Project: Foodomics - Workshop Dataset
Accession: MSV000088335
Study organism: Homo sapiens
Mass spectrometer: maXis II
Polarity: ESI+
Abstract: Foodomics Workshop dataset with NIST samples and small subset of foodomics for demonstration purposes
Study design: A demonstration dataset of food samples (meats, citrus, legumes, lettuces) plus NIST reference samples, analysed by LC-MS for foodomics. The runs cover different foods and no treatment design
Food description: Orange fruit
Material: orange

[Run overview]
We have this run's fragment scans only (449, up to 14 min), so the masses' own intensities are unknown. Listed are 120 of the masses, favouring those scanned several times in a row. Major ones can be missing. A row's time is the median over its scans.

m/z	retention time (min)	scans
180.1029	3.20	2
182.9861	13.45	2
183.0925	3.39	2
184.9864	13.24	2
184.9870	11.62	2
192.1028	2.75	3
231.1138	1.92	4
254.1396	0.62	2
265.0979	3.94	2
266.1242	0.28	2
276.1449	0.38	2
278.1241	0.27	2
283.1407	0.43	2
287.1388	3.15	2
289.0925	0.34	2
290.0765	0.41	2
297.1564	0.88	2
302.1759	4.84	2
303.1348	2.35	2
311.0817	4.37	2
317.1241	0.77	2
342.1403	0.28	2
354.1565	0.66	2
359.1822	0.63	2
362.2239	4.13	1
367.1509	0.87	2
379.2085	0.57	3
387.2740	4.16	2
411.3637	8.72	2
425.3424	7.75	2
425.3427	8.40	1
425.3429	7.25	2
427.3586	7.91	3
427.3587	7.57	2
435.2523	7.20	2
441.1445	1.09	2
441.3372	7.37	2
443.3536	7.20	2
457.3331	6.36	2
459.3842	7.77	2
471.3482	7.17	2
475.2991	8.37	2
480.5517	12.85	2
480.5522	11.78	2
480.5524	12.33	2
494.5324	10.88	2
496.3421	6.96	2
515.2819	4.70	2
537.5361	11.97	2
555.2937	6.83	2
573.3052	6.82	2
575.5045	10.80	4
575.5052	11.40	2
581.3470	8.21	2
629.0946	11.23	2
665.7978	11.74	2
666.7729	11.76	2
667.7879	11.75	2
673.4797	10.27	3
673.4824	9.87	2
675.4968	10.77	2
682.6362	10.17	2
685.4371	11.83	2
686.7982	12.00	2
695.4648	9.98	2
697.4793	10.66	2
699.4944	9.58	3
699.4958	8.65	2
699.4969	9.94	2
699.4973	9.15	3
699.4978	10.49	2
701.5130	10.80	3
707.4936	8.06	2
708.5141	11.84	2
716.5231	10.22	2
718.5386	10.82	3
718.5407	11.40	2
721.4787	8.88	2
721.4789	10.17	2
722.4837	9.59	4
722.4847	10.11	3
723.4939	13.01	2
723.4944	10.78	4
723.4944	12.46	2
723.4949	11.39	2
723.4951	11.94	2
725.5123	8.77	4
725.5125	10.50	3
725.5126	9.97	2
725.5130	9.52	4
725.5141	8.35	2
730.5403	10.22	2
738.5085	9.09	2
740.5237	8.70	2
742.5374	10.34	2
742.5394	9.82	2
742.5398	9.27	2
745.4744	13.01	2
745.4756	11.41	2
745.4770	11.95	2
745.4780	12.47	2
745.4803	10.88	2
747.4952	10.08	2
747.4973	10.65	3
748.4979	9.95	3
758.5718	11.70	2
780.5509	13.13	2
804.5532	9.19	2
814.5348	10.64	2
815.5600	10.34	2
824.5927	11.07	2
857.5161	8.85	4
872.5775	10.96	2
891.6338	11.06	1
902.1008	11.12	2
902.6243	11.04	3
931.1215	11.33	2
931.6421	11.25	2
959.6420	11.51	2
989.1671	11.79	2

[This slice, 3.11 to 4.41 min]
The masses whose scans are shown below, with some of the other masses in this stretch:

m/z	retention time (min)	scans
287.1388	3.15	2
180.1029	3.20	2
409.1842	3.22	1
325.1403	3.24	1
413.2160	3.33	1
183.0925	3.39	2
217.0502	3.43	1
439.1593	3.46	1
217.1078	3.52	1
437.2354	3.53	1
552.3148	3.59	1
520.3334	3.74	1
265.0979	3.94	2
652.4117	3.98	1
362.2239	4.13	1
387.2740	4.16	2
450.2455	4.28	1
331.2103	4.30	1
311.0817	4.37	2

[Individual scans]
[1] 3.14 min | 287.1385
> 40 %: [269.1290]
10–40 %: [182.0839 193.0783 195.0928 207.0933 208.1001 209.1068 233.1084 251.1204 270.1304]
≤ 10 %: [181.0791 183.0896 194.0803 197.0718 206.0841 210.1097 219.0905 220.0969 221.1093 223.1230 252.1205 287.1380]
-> C16H19N2O3+; most likely C16H18N2O3 as [M+H]+. No structure assigned. Estimated probability 1.00. Likely class: Harmala alkaloids.
Possible structures for C16H18N2O3 [M+H]+ (probability): 5-(9H-pyrido[3,4-b]indol-1-yl)pentane-1,2,5-triol, OCC(O)CCC(O)c1nccc2c1[nH]c1ccccc12 (in silico): 0.07; CC(C(O)CO)C(O)c1nccc2c1[nH]c1ccccc12 (in silico): 0.05; OCC(O)C(O)CCc1nccc2c1[nH]c1ccccc12 (in silico): 0.03; not listed: 0.85
Peaks: 287.1380: C16H19N2O3+ precursor; 269.1290: C16H17N2O2+ (H2O lost); 251.1204: C16H15N2O+ (2 H2O lost); 233.1084: C16H13N2+ (3 H2O lost); 220.0969: C12H14NO3+ (C4H5N lost); 209.1068: C11H15NO3+•; 208.1001: C14H12N2+•; 207.0933: C14H11N2+; 195.0928: C13H11N2+ (C3H8O3 lost)

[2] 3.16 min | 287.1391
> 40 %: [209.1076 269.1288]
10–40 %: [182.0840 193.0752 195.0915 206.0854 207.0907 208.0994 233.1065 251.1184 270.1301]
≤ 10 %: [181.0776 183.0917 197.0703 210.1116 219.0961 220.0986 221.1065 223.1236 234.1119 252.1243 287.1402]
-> C16H19N2O3+; most likely C16H18N2O3 as [M+H]+. No structure assigned. Estimated probability 1.00. Likely class: Harmala alkaloids.
Possible structures for C16H18N2O3 [M+H]+ (probability): 5-(9H-pyrido[3,4-b]indol-1-yl)pentane-1,2,5-triol, OCC(O)CCC(O)c1nccc2c1[nH]c1ccccc12 (in silico): 0.07; CC(C(O)CO)C(O)c1nccc2c1[nH]c1ccccc12 (in silico): 0.05; OCC(O)C(O)CCc1nccc2c1[nH]c1ccccc12 (in silico): 0.03; not listed: 0.85
Peaks: 287.1402: C16H19N2O3+ precursor; 269.1288: C16H17N2O2+ (H2O lost); 251.1184: C16H15N2O+ (2 H2O lost); 233.1065: C13H15NO3+•; 223.1236: C15H15N2+ (CH2O2 + H2O lost); 209.1076: C14H13N2+ (C2H6O3 lost); 207.0907: C11H13NO3+•; 206.0854: C14H10N2+•; 193.0752: C10H11NO3+•; 182.0840: C12H10N2+•; 181.0776: C12H9N2+

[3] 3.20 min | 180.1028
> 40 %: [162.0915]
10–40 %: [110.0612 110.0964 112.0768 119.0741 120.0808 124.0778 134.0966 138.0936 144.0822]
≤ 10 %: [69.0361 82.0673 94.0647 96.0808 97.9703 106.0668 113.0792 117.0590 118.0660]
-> C10H14NO2+; most likely C10H13NO2 as [M+H]+. No structure assigned. Estimated probability 0.94.
Peaks: 162.0915: C10H12NO+ (H2O lost); 144.0822: C10H10N+ (2 H2O lost); 134.0966: C9H12N+ (CH2O2 lost); 120.0808: C8H10N+ (C2H4O2 lost); 119.0741: C8H9N+•; 118.0660: C8H8N+ (C2H6O2 lost); 112.0768: C6H10NO+ (C4H4O lost); 110.0964: C7H12N+ (C3H2O2 lost); 110.0612: C6H8NO+ (C4H6O lost); 96.0808: C6H10N+ (C4H4O2 lost); 94.0647: C6H8N+ (C4H6O2 lost)

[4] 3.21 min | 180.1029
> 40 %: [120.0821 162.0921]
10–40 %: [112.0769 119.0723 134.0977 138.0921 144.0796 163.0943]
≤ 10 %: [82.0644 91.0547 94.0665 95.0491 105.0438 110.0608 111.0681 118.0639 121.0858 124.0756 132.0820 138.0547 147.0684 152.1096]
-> C10H14NO2+; most likely C10H13NO2 as [M+H]+. No structure assigned. Estimated probability 0.96.
Peaks: 162.0921: C10H12NO+ (H2O lost); 138.0921: C8H12NO+ (C2H2O lost); 134.0977: C9H12N+ (CH2O2 lost); 132.0820: C9H10N+ (CH4O2 lost); 124.0756: C7H10NO+ (C3H4O lost); 120.0821: C8H10N+ (C2H4O2 lost); 112.0769: C6H10NO+ (C4H4O lost); 110.0608: C6H8NO+ (C4H6O lost); 95.0491: C6H7O+ (C4H7NO lost); 94.0665: C6H8N+ (C4H6O2 lost); 91.0547: C7H7+ (C3H7NO2 lost)

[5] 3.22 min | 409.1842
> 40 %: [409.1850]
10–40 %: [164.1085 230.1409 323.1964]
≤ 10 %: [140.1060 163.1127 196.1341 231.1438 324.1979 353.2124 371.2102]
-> Low-mass fragments fit 164.1085 C10H14NO+, 163.1127 C11H15O+.

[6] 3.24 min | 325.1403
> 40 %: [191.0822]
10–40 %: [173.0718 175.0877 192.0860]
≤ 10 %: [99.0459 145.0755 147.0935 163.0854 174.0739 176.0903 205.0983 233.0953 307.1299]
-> Likely Quinoxalinedione + 2Methyl +, Cc1cc2[nH]c(=O)c(=O)n(CC(O)C(O)C(O)CO)c2cc1C (C15H20N2O6, [M+H]+). Estimated probability 0.79.
Possible structures for C15H20N2O6 [M+H]+ (probability): Quinoxalinedione + 2Methyl +, Cc1cc2[nH]c(=O)c(=O)n(CC(O)C(O)C(O)CO)c2cc1C: 0.79; Cc1cc2[nH]c(=O)c(=O)[nH]c2c(CC(O)C(O)C(O)CO)c1C: 0.05; not listed: 0.16
Peaks: 307.1299: C15H19N2O5+ (H2O lost); 191.0822: C10H11N2O2+; 175.0877: C10H11N2O+; 173.0718: C10H9N2O+; 147.0935: C9H11N2+

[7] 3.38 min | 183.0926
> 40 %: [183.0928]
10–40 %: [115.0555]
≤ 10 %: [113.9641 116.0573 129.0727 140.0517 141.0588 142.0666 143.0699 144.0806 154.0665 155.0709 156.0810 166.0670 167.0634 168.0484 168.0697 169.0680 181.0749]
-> Composition C12H11N2+; not identified further. Estimated probability 1.00. Likely class: Harmala alkaloids.
Peaks: 183.0928: C12H11N2+ precursor; 168.0697: C11H8N2+•; 156.0810: C11H10N+ (HCN lost); 154.0665: C11H8N+ (CH3N lost); 142.0666: C10H8N+ (C2H3N lost); 115.0555: C9H7+ (C3H4N2 lost)

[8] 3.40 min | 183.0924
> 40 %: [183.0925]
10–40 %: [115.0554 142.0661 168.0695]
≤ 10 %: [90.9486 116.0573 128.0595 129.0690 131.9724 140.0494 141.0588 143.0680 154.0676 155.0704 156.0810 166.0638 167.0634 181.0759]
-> Composition C12H11N2+; not identified further. Estimated probability 1.00.
Peaks: 183.0925: C12H11N2+ precursor; 168.0695: C11H8N2+•; 156.0810: C11H10N+ (HCN lost); 142.0661: C10H8N+ (C2H3N lost); 140.0494: C10H6N+ (C2H5N lost); 115.0554: C9H7+ (C3H4N2 lost)

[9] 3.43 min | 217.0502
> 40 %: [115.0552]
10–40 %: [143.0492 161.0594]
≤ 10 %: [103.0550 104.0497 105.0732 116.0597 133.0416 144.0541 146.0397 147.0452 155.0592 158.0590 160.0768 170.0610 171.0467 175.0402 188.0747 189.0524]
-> Tentative composition C12H9O4+. The call may need more than this one scan. Estimated probability 0.73.
Peaks: 175.0402: C10H7O3+ (C2H2O lost); 147.0452: C9H7O2+ (C3H2O2 lost); 143.0492: C10H7O+ (C2H2O3 lost); 115.0552: C9H7+; 103.0550: C8H7+

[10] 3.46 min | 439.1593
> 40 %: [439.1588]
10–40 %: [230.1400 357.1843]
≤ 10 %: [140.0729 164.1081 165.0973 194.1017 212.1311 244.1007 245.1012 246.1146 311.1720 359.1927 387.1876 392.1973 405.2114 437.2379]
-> Precursor loses HPO3 to 359.1927. Low-mass fragments fit 164.1081 C10H14NO+.

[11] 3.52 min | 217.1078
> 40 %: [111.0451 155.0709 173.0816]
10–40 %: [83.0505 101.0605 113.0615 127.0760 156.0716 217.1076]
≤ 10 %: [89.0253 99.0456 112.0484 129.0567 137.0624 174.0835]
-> Tentatively Lactone G (AA-DEG), O=C1CCCCC(=O)OCCOCCO1 (C10H16O5, [M+H]+). Estimated probability 0.61.
Possible structures for C10H16O5 [M+H]+ (probability): Lactone G (AA-DEG), O=C1CCCCC(=O)OCCOCCO1: 0.61; not listed: 0.39
Peaks: 217.1076: C10H17O5+ precursor; 173.0816: C8H13O4+ (C2H4O lost); 155.0709: C8H11O3+ (C2H6O2 lost); 127.0760: C7H11O2+ (C3H6O3 lost); 111.0451: C6H7O2+; 101.0605: C5H9O2+; 83.0505: C5H7O+

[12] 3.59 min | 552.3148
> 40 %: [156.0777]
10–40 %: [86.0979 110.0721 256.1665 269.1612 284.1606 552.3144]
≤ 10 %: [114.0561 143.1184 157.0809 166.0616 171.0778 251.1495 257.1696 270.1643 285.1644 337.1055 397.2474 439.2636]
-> C25H42N7O7+; most likely C25H41N7O7 as [M+H]+. No structure assigned. Estimated probability 0.98. Likely class: Polypeptides.
Peaks: 552.3144: C25H42N7O7+ precursor; 397.2474: C19H33N4O5+; 256.1665: C12H22N3O3+; 171.0778: C7H11N2O3+; 156.0777: C6H10N3O2+; 143.1184: C7H15N2O+; 110.0721: C5H8N3+; 86.0979: C5H12N+

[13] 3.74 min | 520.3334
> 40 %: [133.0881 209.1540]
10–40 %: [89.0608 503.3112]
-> Composition C22H50NO12+; not identified further. Estimated probability 0.96.
Peaks: 503.3112: C22H47O12+ (NH3 lost); 209.1540: C13H21O2+; 89.0608: C4H9O2+

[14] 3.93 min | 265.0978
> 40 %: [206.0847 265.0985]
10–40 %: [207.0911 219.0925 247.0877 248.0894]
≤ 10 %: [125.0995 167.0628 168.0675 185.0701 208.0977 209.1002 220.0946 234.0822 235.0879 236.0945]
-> Tentative composition C16H13N2O2+. The call may need more than this one scan. Estimated probability 0.80.
Possible structures for C16H12N2O2 [M+H]+ (probability): Perlolyrine, OCc1ccc(-c2nccc3c2[nH]c2ccccc23)o1: 0.29; [2-(9H-pyrido[3,4-b]indol-1-yl)furan-3-yl]methanol, OCc1ccoc1-c1nccc2c1[nH]c1ccccc12: 0.19; OCc1ccc(-c2nccc3[nH]c4ccccc4c23)o1: 0.05; not listed: 0.47
Peaks: 265.0985: C16H13N2O2+ precursor; 247.0877: C16H11N2O+ (H2O lost); 235.0879: C15H11N2O+ (CH2O lost); 219.0925: C15H11N2+ (CH2O2 lost); 206.0847: C14H10N2+•

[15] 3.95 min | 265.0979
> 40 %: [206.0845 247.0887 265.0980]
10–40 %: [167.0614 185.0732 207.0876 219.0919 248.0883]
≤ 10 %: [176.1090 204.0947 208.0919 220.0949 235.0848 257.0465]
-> Likely Perlolyrine, OCc1ccc(-c2nccc3c2[nH]c2ccccc23)o1 (C16H12N2O2, [M+H]+). Estimated probability 0.74.
Possible structures for C16H12N2O2 [M+H]+ (probability): Perlolyrine, OCc1ccc(-c2nccc3c2[nH]c2ccccc23)o1: 0.74; not listed: 0.26
Peaks: 265.0980: C16H13N2O2+ precursor; 247.0887: C16H11N2O+ (H2O lost); 219.0919: C15H11N2+ (CH2O2 lost); 206.0845: C14H10N2+•; 167.0614: C11H7N2+ (C5H6O2 lost)

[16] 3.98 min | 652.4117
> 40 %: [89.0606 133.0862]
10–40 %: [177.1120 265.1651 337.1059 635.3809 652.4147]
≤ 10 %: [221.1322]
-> Tentatively HO-PEG14-OH, OCCOCCOCCOCCOCCOCCOCCOCCOCCOCCOCCOCCOCCOCCO (C28H58O15, [M+NH4]+). Estimated probability 0.58. Likely class: Organooxygen compounds.
Possible structures for C28H58O15 [M+NH4]+ (probability): HO-PEG14-OH, OCCOCCOCCOCCOCCOCCOCCOCCOCCOCCOCCOCCOCCOCCO: 0.58; not listed: 0.42
Peaks: 652.4147: C28H62NO15+ precursor; 265.1651: C12H25O6+; 133.0862: C6H13O3+; 89.0606: C4H9O2+

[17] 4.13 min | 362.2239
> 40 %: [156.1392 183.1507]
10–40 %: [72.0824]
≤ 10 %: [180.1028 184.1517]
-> Candidate ion formulas, none certain: C23H28N3O+, score 0.86. Top candidate: [M+H]+ of C23H27N3O. Under C23H28N3O+: peaks explained: 183.1507 C10H19N2O+, 156.1392 C9H18NO+.

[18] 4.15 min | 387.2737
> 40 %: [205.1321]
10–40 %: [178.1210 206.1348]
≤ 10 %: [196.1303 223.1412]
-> Composition C20H36N4NaO2+; not identified further. Estimated probability 0.98.
Peaks: 205.1321: C10H18N2NaO+; 178.1210: C9H17NNaO+

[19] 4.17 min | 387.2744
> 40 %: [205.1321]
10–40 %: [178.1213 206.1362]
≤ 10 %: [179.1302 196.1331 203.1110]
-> Composition C20H36N4NaO2+; not identified further. Estimated probability 0.98.
Peaks: 205.1321: C10H18N2NaO+; 178.1213: C9H17NNaO+

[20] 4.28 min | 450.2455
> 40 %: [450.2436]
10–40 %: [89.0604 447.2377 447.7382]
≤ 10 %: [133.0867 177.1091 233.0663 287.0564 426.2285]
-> Low-mass fragments fit 133.0867 C6H13O3+, 89.0604 C4H9O2+. Often a marker: 133.0867 (polyethylene glycol unit), 89.0604 (polyethylene glycol unit); isomers are possible.

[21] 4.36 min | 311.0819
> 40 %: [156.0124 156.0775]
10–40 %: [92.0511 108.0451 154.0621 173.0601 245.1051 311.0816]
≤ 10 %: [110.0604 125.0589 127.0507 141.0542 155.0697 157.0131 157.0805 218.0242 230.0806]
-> Likely Sulfadimethoxine, COc1cc(NS(=O)(=O)c2ccc(N)cc2)nc(OC)n1 (C12H14N4O4S, [M+H]+). Estimated probability 0.79. Likely class: Benzene and substituted derivatives.
Possible structures for C12H14N4O4S [M+H]+ (probability): Sulfadimethoxine, COc1cc(NS(=O)(=O)c2ccc(N)cc2)nc(OC)n1: 0.79; sulphamoprine, COc1cc(OC)nc(NS(=O)(=O)c2ccc(N)cc2)n1: 0.09; Sulfadoxine, COc1ncnc(NS(=O)(=O)c2ccc(N)cc2)c1OC: 0.05; not listed: 0.07
Peaks: 311.0816: C12H15N4O4S+ precursor; 245.1051: C12H13N4O2+ (H2O2S lost); 218.0242: C6H8N3O4S+ (C6H7N lost); 156.0775: C6H10N3O2+; 156.0124: C6H6NO2S+; 154.0621: C6H8N3O2+; 108.0451: C6H6NO+

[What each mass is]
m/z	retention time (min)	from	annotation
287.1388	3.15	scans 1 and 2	probably C16H18N2O3 [M+H]+
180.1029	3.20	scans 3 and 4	probably C10H13NO2 [M+H]+
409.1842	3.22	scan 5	not assigned
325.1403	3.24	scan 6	likely Quinoxalinedione + 2Methyl +, C15H20N2O6 [M+H]+
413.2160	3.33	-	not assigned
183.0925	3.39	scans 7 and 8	C12H11N2+
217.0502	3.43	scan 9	tentatively C12H9O4+
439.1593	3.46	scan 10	not assigned
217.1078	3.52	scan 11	tentatively Lactone G (AA-DEG), C10H16O5 [M+H]+, usually a lab contaminant
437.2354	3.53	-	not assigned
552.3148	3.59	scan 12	probably C25H41N7O7 [M+H]+
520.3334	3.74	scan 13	C22H50NO12+
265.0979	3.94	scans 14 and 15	likely Perlolyrine, C16H12N2O2 [M+H]+
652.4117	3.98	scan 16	tentatively HO-PEG14-OH, C28H58O15 [M+NH4]+, usually a lab contaminant
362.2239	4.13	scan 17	not assigned
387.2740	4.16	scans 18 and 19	C20H36N4NaO2+
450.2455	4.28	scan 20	not assigned
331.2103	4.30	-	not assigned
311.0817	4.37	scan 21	likely Sulfadimethoxine, C12H14N4O4S [M+H]+, often an added standard